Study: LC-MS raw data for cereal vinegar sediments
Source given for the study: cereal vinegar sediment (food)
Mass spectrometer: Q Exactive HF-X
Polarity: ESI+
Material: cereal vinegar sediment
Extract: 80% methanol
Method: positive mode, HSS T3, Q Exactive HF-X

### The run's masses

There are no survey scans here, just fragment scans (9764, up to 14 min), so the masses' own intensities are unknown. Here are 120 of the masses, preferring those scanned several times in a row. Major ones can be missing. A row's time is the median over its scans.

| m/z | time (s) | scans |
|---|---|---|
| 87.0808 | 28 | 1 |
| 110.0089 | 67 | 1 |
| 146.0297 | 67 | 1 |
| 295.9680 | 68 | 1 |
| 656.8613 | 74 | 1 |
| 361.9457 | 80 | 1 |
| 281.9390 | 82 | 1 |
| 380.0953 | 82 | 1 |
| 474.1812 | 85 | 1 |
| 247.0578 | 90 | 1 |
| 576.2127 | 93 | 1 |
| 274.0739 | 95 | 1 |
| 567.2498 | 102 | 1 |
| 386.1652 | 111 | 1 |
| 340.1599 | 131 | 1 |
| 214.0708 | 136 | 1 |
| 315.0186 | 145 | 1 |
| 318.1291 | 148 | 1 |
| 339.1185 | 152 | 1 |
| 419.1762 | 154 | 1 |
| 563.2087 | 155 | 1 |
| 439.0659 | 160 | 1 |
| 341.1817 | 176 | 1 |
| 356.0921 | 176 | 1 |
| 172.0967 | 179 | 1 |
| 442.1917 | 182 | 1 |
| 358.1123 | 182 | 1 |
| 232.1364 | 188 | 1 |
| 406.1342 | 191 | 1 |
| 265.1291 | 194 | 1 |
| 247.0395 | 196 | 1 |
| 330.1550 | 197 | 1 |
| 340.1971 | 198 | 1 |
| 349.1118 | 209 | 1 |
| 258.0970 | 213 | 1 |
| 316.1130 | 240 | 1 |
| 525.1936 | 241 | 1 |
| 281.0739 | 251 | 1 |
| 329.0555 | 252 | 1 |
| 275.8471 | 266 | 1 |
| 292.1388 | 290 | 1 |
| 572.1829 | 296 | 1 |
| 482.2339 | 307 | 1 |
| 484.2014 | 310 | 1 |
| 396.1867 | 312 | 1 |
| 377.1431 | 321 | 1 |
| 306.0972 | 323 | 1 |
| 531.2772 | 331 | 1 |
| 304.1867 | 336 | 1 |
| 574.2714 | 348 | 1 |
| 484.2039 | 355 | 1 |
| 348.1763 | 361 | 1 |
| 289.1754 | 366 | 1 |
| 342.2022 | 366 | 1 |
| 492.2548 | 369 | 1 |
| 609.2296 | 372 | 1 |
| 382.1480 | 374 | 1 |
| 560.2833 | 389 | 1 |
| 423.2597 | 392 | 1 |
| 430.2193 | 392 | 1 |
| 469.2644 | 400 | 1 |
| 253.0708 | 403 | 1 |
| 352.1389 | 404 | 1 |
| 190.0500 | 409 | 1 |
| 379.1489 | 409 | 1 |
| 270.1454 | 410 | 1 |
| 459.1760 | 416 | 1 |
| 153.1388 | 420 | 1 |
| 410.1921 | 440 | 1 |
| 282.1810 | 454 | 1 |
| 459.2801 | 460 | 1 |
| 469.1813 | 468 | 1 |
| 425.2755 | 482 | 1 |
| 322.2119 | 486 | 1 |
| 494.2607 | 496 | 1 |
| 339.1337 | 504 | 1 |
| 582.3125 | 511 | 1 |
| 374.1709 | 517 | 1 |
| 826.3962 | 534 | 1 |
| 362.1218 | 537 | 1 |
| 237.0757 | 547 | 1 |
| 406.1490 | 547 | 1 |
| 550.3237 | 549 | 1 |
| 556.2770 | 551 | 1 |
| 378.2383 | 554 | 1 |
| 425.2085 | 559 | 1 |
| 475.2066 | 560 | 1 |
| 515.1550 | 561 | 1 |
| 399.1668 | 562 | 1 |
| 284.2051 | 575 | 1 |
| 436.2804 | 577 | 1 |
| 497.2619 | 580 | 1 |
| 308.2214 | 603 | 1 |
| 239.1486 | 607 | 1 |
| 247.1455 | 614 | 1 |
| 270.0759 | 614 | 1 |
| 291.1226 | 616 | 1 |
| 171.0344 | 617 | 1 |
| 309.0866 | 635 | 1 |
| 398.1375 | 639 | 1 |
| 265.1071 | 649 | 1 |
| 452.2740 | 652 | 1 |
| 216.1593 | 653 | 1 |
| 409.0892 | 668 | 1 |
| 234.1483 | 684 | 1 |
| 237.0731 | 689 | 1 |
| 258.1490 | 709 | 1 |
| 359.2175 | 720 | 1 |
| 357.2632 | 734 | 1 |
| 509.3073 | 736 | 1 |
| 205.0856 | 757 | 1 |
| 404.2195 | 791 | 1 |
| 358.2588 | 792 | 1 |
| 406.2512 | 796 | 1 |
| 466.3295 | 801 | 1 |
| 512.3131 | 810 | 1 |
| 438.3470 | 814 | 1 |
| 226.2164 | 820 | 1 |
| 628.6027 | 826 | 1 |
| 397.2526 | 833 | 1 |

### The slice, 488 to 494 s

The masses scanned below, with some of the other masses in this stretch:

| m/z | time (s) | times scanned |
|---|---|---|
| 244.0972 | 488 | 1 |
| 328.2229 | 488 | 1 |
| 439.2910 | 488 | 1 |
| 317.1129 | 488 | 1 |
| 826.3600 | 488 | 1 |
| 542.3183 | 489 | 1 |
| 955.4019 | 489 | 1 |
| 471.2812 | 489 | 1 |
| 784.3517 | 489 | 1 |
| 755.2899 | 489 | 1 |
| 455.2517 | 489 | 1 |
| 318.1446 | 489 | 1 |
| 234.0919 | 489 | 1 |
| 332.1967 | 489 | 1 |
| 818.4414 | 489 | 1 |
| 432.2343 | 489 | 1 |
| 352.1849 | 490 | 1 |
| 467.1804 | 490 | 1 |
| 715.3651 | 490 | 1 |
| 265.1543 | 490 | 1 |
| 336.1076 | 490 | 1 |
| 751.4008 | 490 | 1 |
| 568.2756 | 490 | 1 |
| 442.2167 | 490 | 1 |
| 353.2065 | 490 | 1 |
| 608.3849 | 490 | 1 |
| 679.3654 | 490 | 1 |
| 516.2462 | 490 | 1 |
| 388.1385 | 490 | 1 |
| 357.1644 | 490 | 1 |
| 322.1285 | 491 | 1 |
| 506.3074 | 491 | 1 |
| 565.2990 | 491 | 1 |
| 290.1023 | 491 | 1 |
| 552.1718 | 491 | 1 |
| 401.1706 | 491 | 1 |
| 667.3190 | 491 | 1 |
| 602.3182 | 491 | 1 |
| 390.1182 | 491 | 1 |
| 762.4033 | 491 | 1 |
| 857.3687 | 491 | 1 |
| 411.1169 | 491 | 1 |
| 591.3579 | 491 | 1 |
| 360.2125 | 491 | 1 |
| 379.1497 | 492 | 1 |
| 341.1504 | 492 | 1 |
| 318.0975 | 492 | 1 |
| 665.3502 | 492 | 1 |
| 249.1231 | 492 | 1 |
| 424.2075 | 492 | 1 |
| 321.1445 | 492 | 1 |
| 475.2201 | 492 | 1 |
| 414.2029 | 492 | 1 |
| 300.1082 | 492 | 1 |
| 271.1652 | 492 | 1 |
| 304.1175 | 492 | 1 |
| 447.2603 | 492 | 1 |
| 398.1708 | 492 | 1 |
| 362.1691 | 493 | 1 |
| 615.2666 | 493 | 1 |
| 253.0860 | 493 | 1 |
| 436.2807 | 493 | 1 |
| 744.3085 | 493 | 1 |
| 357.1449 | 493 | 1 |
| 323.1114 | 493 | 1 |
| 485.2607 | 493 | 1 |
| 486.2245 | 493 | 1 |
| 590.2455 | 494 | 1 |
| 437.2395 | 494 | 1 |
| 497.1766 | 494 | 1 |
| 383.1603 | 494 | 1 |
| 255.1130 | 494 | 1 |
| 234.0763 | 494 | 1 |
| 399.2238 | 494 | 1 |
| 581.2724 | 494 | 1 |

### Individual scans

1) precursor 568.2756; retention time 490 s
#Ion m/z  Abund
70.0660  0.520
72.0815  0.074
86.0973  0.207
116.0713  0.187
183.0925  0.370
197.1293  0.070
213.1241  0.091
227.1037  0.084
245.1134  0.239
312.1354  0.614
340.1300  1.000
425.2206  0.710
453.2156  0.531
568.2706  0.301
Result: C29H38N5O7+; most likely C29H37N5O7 as [M+H]+. No structure assigned.
Peak assignments:
- m/z 453.2156 C24H29N4O5+
- m/z 425.2206 C23H29N4O4+
- m/z 340.1300 C18H18N3O4+
- m/z 312.1354 C17H18N3O3+
- m/z 227.1037 C10H15N2O4+
- m/z 213.1241 C10H17N2O3+
- m/z 197.1293 C10H17N2O2+
- m/z 183.0925 C12H11N2+
- m/z 116.0713 C5H10NO2+
- m/z 86.0973 C5H12N+
- m/z 72.0815 C4H10N+
- m/z 70.0660 C4H8N+

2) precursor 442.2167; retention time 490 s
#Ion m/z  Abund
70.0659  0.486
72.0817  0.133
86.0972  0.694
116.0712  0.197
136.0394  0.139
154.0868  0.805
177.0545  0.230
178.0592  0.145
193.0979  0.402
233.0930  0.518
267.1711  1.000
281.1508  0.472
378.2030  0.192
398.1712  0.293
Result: Tentative composition C20H32N3O8+.
Peak assignments:
- m/z 398.1712 C18H26N2O8+•
- m/z 378.2030 C19H28N3O5+ (loss of CH2O2 + H2O)
- m/z 281.1508 C14H21N2O4+
- m/z 267.1711 C14H23N2O3+
- m/z 233.0930 C12H13N2O3+
- m/z 193.0979 C10H13N2O2+
- m/z 154.0868 C8H12NO2+
- m/z 136.0394 C7H6NO2+
- m/z 116.0712 C5H10NO2+
- m/z 86.0972 C5H12N+
- m/z 72.0817 C4H10N+
- m/z 70.0659 C4H8N+

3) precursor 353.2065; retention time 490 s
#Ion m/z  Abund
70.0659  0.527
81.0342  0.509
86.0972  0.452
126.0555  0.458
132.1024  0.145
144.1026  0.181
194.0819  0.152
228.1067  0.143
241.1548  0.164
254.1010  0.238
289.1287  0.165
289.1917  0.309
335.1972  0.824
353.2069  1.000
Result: C18H29N2O5+; most likely C18H28N2O5 as [M+H]+. No structure assigned.
Peak assignments:
- m/z 353.2069 precursor
- m/z 335.1972 C18H27N2O4+ (loss of H2O)
- m/z 289.1917 C17H25N2O2+ (loss of CH2O2 + H2O)
- m/z 241.1548 C12H21N2O3+
- m/z 194.0819 C10H12NO3+
- m/z 144.1026 C7H14NO2+
- m/z 132.1024 C6H14NO2+
- m/z 126.0555 C6H8NO2+
- m/z 86.0972 C5H12N+
- m/z 81.0342 C5H5O+
- m/z 70.0659 C4H8N+

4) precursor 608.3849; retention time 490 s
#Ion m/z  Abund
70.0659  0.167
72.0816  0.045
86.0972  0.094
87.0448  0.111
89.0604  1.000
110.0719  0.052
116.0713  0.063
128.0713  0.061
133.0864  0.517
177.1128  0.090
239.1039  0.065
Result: Best structure, with high confidence: HO-PEG13-OH, OCCOCCOCCOCCOCCOCCOCCOCCOCCOCCOCCOCCOCCO (C26H54O14, [M+NH4]+). Likely class: Organooxygen compounds.
Possible structures for C26H54O14 [M+NH4]+ (probability):
- 93% HO-PEG13-OH, OCCOCCOCCOCCOCCOCCOCCOCCOCCOCCOCCOCCOCCO
- 7% other
Peak assignments:
- m/z 177.1128 C8H17O4+
- m/z 133.0864 C6H13O3+
- m/z 89.0604 C4H9O2+
- m/z 87.0448 C4H7O2+

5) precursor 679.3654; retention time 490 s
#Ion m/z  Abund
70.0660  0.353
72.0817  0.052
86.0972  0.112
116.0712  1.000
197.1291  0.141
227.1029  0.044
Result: Tentative composition C32H51N6O10+.
Peak assignments:
- m/z 227.1029 C10H15N2O4+
- m/z 197.1291 C10H17N2O2+
- m/z 116.0712 C5H10NO2+
- m/z 86.0972 C5H12N+
- m/z 72.0817 C4H10N+
- m/z 70.0660 C4H8N+

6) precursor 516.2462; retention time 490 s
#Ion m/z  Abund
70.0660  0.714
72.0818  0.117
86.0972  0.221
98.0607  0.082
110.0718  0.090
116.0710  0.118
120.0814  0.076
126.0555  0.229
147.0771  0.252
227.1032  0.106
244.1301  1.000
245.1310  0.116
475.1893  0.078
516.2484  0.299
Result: Fragments with one fitting formula: 147.0771 C5H11N2O3+, 126.0555 C6H8NO2+, 120.0814 C8H10N+, 116.0710 C5H10NO2+, 110.0718 C5H8N3+, 98.0607 C5H8NO+, 86.0972 C5H12N+, 70.0660 C4H8N+.

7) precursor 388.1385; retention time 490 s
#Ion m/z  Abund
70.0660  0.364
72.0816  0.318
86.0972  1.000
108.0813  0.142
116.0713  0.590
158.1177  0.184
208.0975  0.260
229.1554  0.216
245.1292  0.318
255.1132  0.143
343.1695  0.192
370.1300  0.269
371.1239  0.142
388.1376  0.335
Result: Mass differences fit H2O to 370.1300. Fragments with one fitting formula: 116.0713 C5H10NO2+, 108.0813 C7H10N+, 86.0972 C5H12N+, 72.0816 C4H10N+, 70.0660 C4H8N+.

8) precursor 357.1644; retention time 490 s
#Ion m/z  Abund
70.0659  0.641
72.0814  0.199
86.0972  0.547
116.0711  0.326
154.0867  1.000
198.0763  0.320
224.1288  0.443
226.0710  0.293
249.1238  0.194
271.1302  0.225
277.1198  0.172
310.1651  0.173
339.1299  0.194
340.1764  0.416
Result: Tentative composition C16H25N2O7+. This scan alone may not settle the call.
Peak assignments:
- m/z 277.1198 C14H17N2O4+
- m/z 271.1302 C12H19N2O5+ (loss of C4H6O2)
- m/z 249.1238 C13H17N2O3+
- m/z 224.1288 C12H18NO3+
- m/z 198.0763 C9H12NO4+
- m/z 154.0867 C8H12NO2+
- m/z 116.0711 C5H10NO2+
- m/z 86.0972 C5H12N+
- m/z 72.0814 C4H10N+
- m/z 70.0659 C4H8N+

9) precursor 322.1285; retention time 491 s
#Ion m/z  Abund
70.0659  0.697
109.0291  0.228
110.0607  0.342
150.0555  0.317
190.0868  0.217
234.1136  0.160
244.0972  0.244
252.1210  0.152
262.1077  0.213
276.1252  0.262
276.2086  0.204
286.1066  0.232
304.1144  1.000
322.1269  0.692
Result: C16H20NO6+; most likely C16H19NO6 as [M+H]+. No structure assigned.
Peak assignments:
- m/z 322.1269 precursor
- m/z 276.1252 C15H18NO4+ (loss of CH2O2)
- m/z 262.1077 C14H16NO4+ (loss of C2H4O2)
- m/z 244.0972 C14H14NO3+ (loss of C2H6O3)
- m/z 234.1136 C13H16NO3+ (loss of C3H4O3)
- m/z 190.0868 C11H12NO2+
- m/z 150.0555 C8H8NO2+
- m/z 110.0607 C6H8NO+
- m/z 109.0291 C6H5O2+
- m/z 70.0659 C4H8N+

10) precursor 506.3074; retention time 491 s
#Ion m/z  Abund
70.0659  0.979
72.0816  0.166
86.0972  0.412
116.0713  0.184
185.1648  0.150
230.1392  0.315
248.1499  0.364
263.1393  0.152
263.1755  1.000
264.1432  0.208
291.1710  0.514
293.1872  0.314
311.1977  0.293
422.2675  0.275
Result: Fragments with one fitting formula: 116.0713 C5H10NO2+, 86.0972 C5H12N+, 72.0816 C4H10N+, 70.0659 C4H8N+.

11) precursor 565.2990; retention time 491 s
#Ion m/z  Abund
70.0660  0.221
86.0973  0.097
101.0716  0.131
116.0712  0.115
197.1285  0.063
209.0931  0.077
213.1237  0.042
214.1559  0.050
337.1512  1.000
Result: Fragments with one fitting formula: 116.0712 C5H10NO2+, 101.0716 C4H9N2O+, 86.0973 C5H12N+, 70.0660 C4H8N+.

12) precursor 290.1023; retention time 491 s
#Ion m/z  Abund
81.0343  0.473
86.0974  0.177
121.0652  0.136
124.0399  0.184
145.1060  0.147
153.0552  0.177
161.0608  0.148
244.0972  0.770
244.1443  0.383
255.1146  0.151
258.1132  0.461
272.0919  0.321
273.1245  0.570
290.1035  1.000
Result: C15H16NO5+; most likely C15H15NO5 as [M+H]+. No structure assigned.
Peak assignments:
- m/z 290.1035 precursor
- m/z 244.0972 C14H14NO3+ (loss of CH2O2)
- m/z 161.0608 C10H9O2+
- m/z 153.0552 C8H9O3+
- m/z 124.0399 C6H6NO2+
- m/z 121.0652 C8H9O+
- m/z 81.0343 C5H5O+

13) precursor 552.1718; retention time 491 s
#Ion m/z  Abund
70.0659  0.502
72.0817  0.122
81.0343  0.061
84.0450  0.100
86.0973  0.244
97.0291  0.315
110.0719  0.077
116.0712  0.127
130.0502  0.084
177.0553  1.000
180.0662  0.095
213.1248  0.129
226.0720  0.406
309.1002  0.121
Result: Tentative composition C25H30NO13+.
Peak assignments:
- m/z 309.1002 C18H15NO4+•
- m/z 226.0720 C10H12NO5+
- m/z 180.0662 C9H10NO3+
- m/z 177.0553 C10H9O3+
- m/z 130.0502 C5H8NO3+
- m/z 116.0712 C5H10NO2+
- m/z 97.0291 C5H5O2+
- m/z 86.0973 C5H12N+
- m/z 84.0450 C4H6NO+
- m/z 81.0343 C5H5O+
- m/z 72.0817 C4H10N+
- m/z 70.0659 C4H8N+

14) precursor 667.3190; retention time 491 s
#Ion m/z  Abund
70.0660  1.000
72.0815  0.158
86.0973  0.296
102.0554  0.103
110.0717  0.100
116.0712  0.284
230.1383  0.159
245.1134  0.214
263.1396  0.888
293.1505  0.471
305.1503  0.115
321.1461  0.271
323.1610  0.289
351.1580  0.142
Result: Fragments with one fitting formula: 116.0712 C5H10NO2+, 110.0717 C5H8N3+, 102.0554 C4H8NO2+, 86.0973 C5H12N+, 72.0815 C4H10N+, 70.0660 C4H8N+.

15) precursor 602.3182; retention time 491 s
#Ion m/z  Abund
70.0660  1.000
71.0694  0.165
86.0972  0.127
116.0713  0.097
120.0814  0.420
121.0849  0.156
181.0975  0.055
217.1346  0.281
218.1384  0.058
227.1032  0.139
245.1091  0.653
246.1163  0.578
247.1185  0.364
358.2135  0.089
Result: C30H44N5O8+; most likely C30H43N5O8 as [M+H]+. No structure assigned.
Peak assignments:
- m/z 358.2135 C20H28N3O3+
- m/z 247.1185 C11H19O6+
- m/z 246.1163 C17H14N2+•
- m/z 245.1091 C17H13N2+
- m/z 227.1032 C10H15N2O4+
- m/z 217.1346 C13H17N2O+
- m/z 181.0975 C9H13N2O2+
- m/z 120.0814 C8H10N+
- m/z 116.0713 C5H10NO2+
- m/z 86.0972 C5H12N+
- m/z 70.0660 C4H8N+

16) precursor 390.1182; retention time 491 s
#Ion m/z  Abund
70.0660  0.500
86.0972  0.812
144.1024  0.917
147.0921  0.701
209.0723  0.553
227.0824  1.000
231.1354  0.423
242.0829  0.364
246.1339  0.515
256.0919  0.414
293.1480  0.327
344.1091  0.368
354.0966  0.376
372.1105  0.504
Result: Mass differences fit H2O to 372.1105. Fragments with one fitting formula: 147.0921 C9H11N2+, 144.1024 C7H14NO2+, 86.0972 C5H12N+, 70.0660 C4H8N+.

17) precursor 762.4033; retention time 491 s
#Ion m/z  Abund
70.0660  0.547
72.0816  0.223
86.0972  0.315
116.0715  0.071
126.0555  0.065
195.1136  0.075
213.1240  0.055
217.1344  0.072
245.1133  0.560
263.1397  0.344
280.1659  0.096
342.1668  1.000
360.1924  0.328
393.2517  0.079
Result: Fragments with one fitting formula: 126.0555 C6H8NO2+, 116.0715 C5H10NO2+, 86.0972 C5H12N+, 72.0816 C4H10N+, 70.0660 C4H8N+.

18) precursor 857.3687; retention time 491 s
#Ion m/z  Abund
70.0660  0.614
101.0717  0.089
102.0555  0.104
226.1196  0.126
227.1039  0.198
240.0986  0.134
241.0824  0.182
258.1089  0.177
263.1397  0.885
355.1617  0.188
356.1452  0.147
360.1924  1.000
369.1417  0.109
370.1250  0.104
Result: Tentative composition C42H54N6NaO12+. This ion alone may not settle the call.
Peak assignments:
- m/z 263.1397 C14H19N2O3+
- m/z 258.1089 C10H16N3O5+
- m/z 240.0986 C10H14N3O4+
- m/z 227.1039 C10H15N2O4+
- m/z 226.1196 C10H16N3O3+
- m/z 102.0555 C4H8NO2+
- m/z 101.0717 C4H9N2O+
- m/z 70.0660 C4H8N+

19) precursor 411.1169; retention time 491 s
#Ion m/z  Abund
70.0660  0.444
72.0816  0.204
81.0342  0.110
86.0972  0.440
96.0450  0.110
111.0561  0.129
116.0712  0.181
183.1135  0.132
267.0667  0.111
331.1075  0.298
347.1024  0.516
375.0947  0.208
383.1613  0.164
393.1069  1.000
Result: Mass differences fit CH2O2 + H2O to 347.1024. Fragments with one fitting formula: 116.0712 C5H10NO2+, 111.0561 C5H7N2O+, 96.0450 C5H6NO+, 86.0972 C5H12N+, 81.0342 C5H5O+, 72.0816 C4H10N+, 70.0660 C4H8N+. Formula candidates: C19H20N2NaO7+, score 0.25.

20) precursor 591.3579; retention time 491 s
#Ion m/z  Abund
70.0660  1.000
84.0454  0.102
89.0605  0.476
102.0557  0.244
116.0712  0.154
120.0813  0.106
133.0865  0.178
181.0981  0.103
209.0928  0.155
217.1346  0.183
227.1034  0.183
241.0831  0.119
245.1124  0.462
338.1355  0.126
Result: Fragments with one fitting formula: 133.0865 C6H13O3+, 120.0813 C8H10N+, 116.0712 C5H10NO2+, 102.0557 C4H8NO2+, 89.0605 C4H9O2+, 84.0454 C4H6NO+, 70.0660 C4H8N+.

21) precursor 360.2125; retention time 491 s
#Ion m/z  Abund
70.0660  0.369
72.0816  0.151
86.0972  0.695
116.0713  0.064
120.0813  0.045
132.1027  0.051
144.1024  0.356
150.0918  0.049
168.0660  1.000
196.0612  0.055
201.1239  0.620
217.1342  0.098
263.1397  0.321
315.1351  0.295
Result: C16H30N3O6+; most likely C16H29N3O6 as [M+H]+. No structure assigned.
Possible structures for C16H29N3O6 [M+H]+ (probability):
- 19% Leu-Asp-Leu, CC(C)CC(N)C(=O)NC(CC(=O)O)C(=O)NC(CC(C)C)C(=O)O
- 13% Leu-Asp-Ile, CCC(C)C(NC(=O)C(CC(=O)O)NC(=O)C(N)CC(C)C)C(=O)O
- 9% Ile-Asp-Ile, CCC(C)C(N)C(=O)NC(CC(=O)O)C(=O)NC(C(=O)O)C(C)CC
- 5% Ile-Asp-Leu, CCC(C)C(N)C(=O)NC(CC(=O)O)C(=O)NC(CC(C)C)C(=O)O
- 54% other
Peak assignments:
- m/z 263.1397 C14H19N2O3+
- m/z 217.1342 C13H17N2O+
- m/z 201.1239 C9H17N2O3+
- m/z 196.0612 C9H10NO4+
- m/z 168.0660 C8H10NO3+
- m/z 150.0918 C9H12NO+
- m/z 144.1024 C7H14NO2+
- m/z 132.1027 C6H14NO2+
- m/z 120.0813 C8H10N+
- m/z 116.0713 C5H10NO2+
- m/z 86.0972 C5H12N+
- m/z 72.0816 C4H10N+
- m/z 70.0660 C4H8N+

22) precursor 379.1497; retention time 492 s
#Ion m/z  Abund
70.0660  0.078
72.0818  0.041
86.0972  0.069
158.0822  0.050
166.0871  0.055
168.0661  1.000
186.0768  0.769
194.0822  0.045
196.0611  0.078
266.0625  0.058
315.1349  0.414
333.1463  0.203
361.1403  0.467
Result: C18H23N2O7+; most likely C18H22N2O7 as [M+H]+. No structure assigned.
Peak assignments:
- m/z 361.1403 C18H21N2O6+ (loss of H2O)
- m/z 333.1463 C17H21N2O5+ (loss of CH2O2)
- m/z 315.1349 C17H19N2O4+ (loss of CH2O2 + H2O)
- m/z 196.0611 C9H10NO4+
- m/z 194.0822 C10H12NO3+
- m/z 186.0768 C8H12NO4+
- m/z 168.0661 C8H10NO3+
- m/z 166.0871 C9H12NO2+
- m/z 158.0822 C7H12NO3+
- m/z 86.0972 C5H12N+
- m/z 72.0818 C4H10N+
- m/z 70.0660 C4H8N+

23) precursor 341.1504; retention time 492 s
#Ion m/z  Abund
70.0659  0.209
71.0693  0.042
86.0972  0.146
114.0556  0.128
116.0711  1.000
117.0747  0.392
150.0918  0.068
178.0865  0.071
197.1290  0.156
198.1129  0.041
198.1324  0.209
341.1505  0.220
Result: Tentative composition C19H21N2O4+. This scan alone may not settle the call.
Peak assignments:
- m/z 341.1505 precursor
- m/z 198.1129 C10H16NO3+
- m/z 178.0865 C10H12NO2+
- m/z 150.0918 C9H12NO+
- m/z 116.0711 C5H10NO2+
- m/z 114.0556 C5H8NO2+
- m/z 86.0972 C5H12N+
- m/z 70.0659 C4H8N+

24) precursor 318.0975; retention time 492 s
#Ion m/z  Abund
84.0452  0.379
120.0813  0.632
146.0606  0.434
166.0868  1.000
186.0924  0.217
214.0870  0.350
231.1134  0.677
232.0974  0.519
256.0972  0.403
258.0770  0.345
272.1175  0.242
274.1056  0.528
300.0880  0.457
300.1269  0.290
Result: C16H16NO6+; most likely C16H15NO6 as [M+H]+. No structure assigned.
Peak assignments:
- m/z 300.0880 C16H14NO5+ (loss of H2O)
- m/z 258.0770 C14H12NO4+ (loss of C2H4O2)
- m/z 256.0972 C15H14NO3+ (loss of CH2O3)
- m/z 232.0974 C13H14NO3+ (loss of C3H2O3)
- m/z 214.0870 C13H12NO2+
- m/z 186.0924 C12H12NO+
- m/z 166.0868 C9H12NO2+
- m/z 146.0606 C9H8NO+
- m/z 120.0813 C8H10N+
- m/z 84.0452 C4H6NO+

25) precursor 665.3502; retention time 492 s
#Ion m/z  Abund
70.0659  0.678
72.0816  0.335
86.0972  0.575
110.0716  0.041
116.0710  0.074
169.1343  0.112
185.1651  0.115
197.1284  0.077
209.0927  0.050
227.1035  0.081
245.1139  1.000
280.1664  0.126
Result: C31H49N6O10+; most likely C31H48N6O10 as [M+H]+. No structure assigned.
Peak assignments:
- m/z 280.1664 C14H22N3O3+
- m/z 245.1139 C10H17N2O5+
- m/z 227.1035 C10H15N2O4+
- m/z 209.0927 C10H13N2O3+
- m/z 185.1651 C10H21N2O+
- m/z 169.1343 C9H17N2O+
- m/z 116.0710 C5H10NO2+
- m/z 110.0716 C5H8N3+
- m/z 86.0972 C5H12N+
- m/z 72.0816 C4H10N+
- m/z 70.0659 C4H8N+

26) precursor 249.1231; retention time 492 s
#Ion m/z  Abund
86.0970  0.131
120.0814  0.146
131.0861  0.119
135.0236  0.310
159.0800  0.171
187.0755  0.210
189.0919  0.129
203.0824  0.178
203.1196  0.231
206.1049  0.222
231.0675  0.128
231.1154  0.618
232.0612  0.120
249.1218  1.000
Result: Mass differences fit CH2O2 to 203.1196, C2H6O to 203.0824, C5H7NO3 to 120.0814. Fragments with one fitting formula: 131.0861 C10H11+, 120.0814 C8H10N+, 86.0970 C5H12N+.

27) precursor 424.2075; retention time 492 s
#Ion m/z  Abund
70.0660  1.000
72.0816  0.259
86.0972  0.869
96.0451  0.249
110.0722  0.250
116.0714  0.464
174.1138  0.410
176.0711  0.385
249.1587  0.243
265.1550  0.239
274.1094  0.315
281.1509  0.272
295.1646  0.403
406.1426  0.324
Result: Formula candidates: C20H30N3O7+, score 0.86. If right, neutral C20H29N3O7, [M+H]+. Under C20H30N3O7+: fragments: 281.1509 C14H21N2O4+, 274.1094 C15H16NO4+, 265.1550 C14H21N2O3+, 176.0711 C10H10NO2+, 174.1138 C8H16NO3+, 116.0714 C5H10NO2+, 110.0722 C5H8N3+, 96.0451 C5H6NO+, 86.0972 C5H12N+, 72.0816 C4H10N+, 70.0660 C4H8N+.

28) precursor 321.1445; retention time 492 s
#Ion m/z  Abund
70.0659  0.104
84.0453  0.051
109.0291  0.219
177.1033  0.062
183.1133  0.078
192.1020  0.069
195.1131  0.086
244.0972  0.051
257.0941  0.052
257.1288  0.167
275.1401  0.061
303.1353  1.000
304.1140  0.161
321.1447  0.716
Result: The ion is C16H21N2O5+.
Peak assignments:
- m/z 321.1447 precursor
- m/z 303.1353 C16H19N2O4+ (loss of H2O)
- m/z 275.1401 C15H19N2O3+ (loss of CH2O2)
- m/z 257.1288 C15H17N2O2+ (loss of CH2O2 + H2O)
- m/z 257.0941 C14H13N2O3+
- m/z 244.0972 C14H14NO3+ (loss of C2H7NO2)
- m/z 195.1131 C10H15N2O2+
- m/z 192.1020 C11H14NO2+
- m/z 183.1133 C9H15N2O2+
- m/z 177.1033 C10H13N2O+
- m/z 109.0291 C6H5O2+
- m/z 84.0453 C4H6NO+
- m/z 70.0659 C4H8N+

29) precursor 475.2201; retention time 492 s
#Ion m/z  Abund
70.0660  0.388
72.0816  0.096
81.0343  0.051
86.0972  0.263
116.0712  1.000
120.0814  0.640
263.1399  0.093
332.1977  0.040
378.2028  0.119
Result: Fragments with one fitting formula: 120.0814 C8H10N+, 116.0712 C5H10NO2+, 86.0972 C5H12N+, 81.0343 C5H5O+, 72.0816 C4H10N+, 70.0660 C4H8N+.

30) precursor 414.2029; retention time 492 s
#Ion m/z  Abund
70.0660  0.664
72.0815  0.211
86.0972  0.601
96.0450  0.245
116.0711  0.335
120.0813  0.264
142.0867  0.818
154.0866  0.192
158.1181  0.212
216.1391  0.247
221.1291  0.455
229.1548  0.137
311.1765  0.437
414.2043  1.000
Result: C22H28N3O5+; most likely C22H27N3O5 as [M+H]+. No structure assigned.
Peak assignments:
- m/z 414.2043 precursor
- m/z 311.1765 C19H23N2O2+
- m/z 229.1548 C11H21N2O3+
- m/z 221.1291 C12H17N2O2+
- m/z 216.1391 C14H18NO+
- m/z 158.1181 C8H16NO2+
- m/z 154.0866 C8H12NO2+
- m/z 142.0867 C7H12NO2+
- m/z 120.0813 C8H10N+
- m/z 116.0711 C5H10NO2+
- m/z 96.0450 C5H6NO+
- m/z 86.0972 C5H12N+
- m/z 72.0815 C4H10N+
- m/z 70.0660 C4H8N+

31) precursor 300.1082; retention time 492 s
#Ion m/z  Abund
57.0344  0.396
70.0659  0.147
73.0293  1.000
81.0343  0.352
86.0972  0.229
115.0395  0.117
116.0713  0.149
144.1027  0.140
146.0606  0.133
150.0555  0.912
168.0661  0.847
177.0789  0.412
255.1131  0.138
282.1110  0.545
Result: C13H18NO7+; most likely C13H17NO7 as [M+H]+. No structure assigned.
Peak assignments:
- m/z 177.0789 C10H11NO2+•
- m/z 168.0661 C8H10NO3+
- m/z 150.0555 C8H8NO2+
- m/z 146.0606 C9H8NO+
- m/z 144.1027 C7H14NO2+
- m/z 116.0713 C5H10NO2+
- m/z 115.0395 C5H7O3+
- m/z 86.0972 C5H12N+
- m/z 81.0343 C5H5O+
- m/z 73.0293 C3H5O2+
- m/z 70.0659 C4H8N+
- m/z 57.0344 C3H5O+

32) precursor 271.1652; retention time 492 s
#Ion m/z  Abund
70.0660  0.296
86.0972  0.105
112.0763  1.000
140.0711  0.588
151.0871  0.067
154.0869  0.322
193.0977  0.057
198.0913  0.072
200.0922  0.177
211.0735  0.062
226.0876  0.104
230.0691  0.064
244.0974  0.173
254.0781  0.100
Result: C13H23N2O4+; most likely C13H22N2O4 as [M+H]+. No structure assigned. Likely class: Carboxylic acids and derivatives.
Peak assignments:
- m/z 200.0922 C9H14NO4+ (loss of C4H9N)
- m/z 193.0977 C10H13N2O2+
- m/z 154.0869 C8H12NO2+
- m/z 151.0871 C8H11N2O+
- m/z 140.0711 C7H10NO2+
- m/z 112.0763 C6H10NO+
- m/z 86.0972 C5H12N+
- m/z 70.0660 C4H8N+

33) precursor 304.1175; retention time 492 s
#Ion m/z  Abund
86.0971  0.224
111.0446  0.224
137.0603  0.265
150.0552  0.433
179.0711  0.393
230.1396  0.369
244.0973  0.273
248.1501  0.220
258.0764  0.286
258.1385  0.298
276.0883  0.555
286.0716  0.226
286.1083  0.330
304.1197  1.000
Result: The ion is C16H18NO5+.
Peak assignments:
- m/z 304.1197 precursor
- m/z 286.1083 C16H16NO4+ (loss of H2O)
- m/z 276.0883 C14H14NO5+ (loss of C2H4)
- m/z 258.0764 C14H12NO4+ (loss of C2H6O)
- m/z 244.0973 C14H14NO3+ (loss of C2H4O2)
- m/z 179.0711 C10H11O3+
- m/z 150.0552 C8H8NO2+
- m/z 137.0603 C8H9O2+
- m/z 111.0446 C6H7O2+
- m/z 86.0971 C5H12N+

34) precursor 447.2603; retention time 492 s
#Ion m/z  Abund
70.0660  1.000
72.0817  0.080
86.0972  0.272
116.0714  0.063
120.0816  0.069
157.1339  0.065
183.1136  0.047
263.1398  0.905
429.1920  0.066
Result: C23H35N4O5+; most likely C23H34N4O5 as [M+H]+. No structure assigned.
Peak assignments:
- m/z 263.1398 C14H19N2O3+
- m/z 183.1136 C9H15N2O2+
- m/z 157.1339 C8H17N2O+
- m/z 120.0816 C8H10N+
- m/z 116.0714 C5H10NO2+
- m/z 86.0972 C5H12N+
- m/z 72.0817 C4H10N+
- m/z 70.0660 C4H8N+

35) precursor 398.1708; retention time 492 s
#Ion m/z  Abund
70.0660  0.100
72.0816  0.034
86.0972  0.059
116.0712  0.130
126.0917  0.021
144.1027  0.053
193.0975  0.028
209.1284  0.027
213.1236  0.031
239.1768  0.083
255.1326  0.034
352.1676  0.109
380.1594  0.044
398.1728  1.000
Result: Mass differences fit CH2O2 to 352.1676. Fragments with one fitting formula: 144.1027 C7H14NO2+, 126.0917 C7H12NO+, 116.0712 C5H10NO2+, 86.0972 C5H12N+, 72.0816 C4H10N+, 70.0660 C4H8N+.

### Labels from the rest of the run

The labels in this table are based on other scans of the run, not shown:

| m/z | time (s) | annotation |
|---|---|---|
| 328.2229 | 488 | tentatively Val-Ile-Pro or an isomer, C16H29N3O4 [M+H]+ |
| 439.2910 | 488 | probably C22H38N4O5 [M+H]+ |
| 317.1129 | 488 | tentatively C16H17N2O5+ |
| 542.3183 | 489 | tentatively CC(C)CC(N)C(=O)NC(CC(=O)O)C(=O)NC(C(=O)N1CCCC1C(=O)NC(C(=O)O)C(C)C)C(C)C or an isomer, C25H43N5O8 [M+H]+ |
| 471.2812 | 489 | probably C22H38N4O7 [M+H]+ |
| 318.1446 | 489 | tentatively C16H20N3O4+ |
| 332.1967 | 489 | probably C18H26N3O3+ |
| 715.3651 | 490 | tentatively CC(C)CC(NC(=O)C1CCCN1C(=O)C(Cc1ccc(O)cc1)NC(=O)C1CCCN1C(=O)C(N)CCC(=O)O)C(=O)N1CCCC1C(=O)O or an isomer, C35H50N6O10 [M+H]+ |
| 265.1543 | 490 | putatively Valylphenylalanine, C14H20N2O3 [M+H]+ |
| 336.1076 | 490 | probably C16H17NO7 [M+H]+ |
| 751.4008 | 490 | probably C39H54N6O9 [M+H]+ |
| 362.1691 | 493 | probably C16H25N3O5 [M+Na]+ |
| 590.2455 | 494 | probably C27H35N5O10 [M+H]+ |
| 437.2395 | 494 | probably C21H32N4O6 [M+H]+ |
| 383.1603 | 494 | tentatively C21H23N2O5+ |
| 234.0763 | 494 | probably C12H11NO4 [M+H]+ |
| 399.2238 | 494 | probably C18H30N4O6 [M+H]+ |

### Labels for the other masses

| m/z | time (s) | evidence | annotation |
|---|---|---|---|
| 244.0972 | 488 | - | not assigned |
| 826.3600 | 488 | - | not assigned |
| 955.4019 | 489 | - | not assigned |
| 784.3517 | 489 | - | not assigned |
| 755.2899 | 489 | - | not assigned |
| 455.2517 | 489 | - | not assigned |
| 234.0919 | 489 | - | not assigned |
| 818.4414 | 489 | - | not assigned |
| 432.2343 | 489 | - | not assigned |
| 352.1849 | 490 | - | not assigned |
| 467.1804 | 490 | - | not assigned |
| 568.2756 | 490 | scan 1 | probably C29H37N5O7 [M+H]+ |
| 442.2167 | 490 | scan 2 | tentatively C20H32N3O8+ |
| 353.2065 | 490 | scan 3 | probably C18H28N2O5 [M+H]+ |
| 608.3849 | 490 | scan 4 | HO-PEG13-OH, C26H54O14 [M+NH4]+, usually a lab contaminant |
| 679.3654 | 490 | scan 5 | tentatively C32H51N6O10+ |
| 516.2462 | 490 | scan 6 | not assigned |
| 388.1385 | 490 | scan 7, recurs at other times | not assigned (perhaps background, or a peak's tail) |
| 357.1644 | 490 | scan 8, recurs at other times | tentatively C16H25N2O7+ (perhaps background, or a peak's tail) |
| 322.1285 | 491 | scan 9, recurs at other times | probably C16H19NO6 [M+H]+ (perhaps background, or a peak's tail) |
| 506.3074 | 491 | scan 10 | not assigned |
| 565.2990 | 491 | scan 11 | not assigned |
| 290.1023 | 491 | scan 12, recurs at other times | probably C15H15NO5 [M+H]+ (perhaps background, or a peak's tail) |
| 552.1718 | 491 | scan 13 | tentatively C25H30NO13+ |
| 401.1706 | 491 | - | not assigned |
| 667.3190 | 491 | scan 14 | not assigned |
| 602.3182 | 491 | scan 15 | probably C30H43N5O8 [M+H]+ |
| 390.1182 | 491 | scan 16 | not assigned |
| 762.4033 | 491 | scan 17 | not assigned |
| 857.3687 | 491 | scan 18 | tentatively C42H54N6NaO12+ |
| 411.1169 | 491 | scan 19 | not assigned |
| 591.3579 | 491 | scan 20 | not assigned |
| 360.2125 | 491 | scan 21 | probably C16H29N3O6 [M+H]+ |
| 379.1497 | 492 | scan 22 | probably C18H22N2O7 [M+H]+ |
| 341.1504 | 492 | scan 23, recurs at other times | tentatively C19H21N2O4+ (perhaps background, or a peak's tail) |
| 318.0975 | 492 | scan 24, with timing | probably [M+H-H2O]+ of the molecule that gives 336.1076 (C16H17NO7) |
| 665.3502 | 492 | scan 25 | probably C31H48N6O10 [M+H]+ |
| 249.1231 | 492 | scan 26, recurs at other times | not assigned (perhaps background, or a peak's tail) |
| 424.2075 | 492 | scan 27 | not assigned |
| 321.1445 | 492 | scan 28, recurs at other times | C16H21N2O5+ (perhaps background, or a peak's tail) |
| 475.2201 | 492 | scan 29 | not assigned |
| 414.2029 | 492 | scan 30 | probably C22H27N3O5 [M+H]+ |
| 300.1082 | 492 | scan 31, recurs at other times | probably C13H17NO7 [M+H]+ (perhaps background, or a peak's tail) |
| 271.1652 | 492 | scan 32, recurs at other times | probably C13H22N2O4 [M+H]+ (perhaps background, or a peak's tail) |
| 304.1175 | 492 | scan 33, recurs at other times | C16H18NO5+ (perhaps background, or a peak's tail) |
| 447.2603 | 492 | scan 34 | probably C23H34N4O5 [M+H]+ |
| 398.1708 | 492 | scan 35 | not assigned |
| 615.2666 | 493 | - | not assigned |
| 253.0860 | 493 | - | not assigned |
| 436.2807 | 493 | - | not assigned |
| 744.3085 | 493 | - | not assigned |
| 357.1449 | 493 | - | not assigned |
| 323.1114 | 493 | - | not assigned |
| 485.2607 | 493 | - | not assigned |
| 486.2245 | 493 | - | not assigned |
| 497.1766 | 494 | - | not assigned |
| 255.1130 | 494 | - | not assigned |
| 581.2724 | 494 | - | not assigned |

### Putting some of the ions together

- At 490 s, 2 masses probably come from one molecule, C16H17NO7: 336.1076 [M+H]+ and 318.0975 [M+H-H2O]+.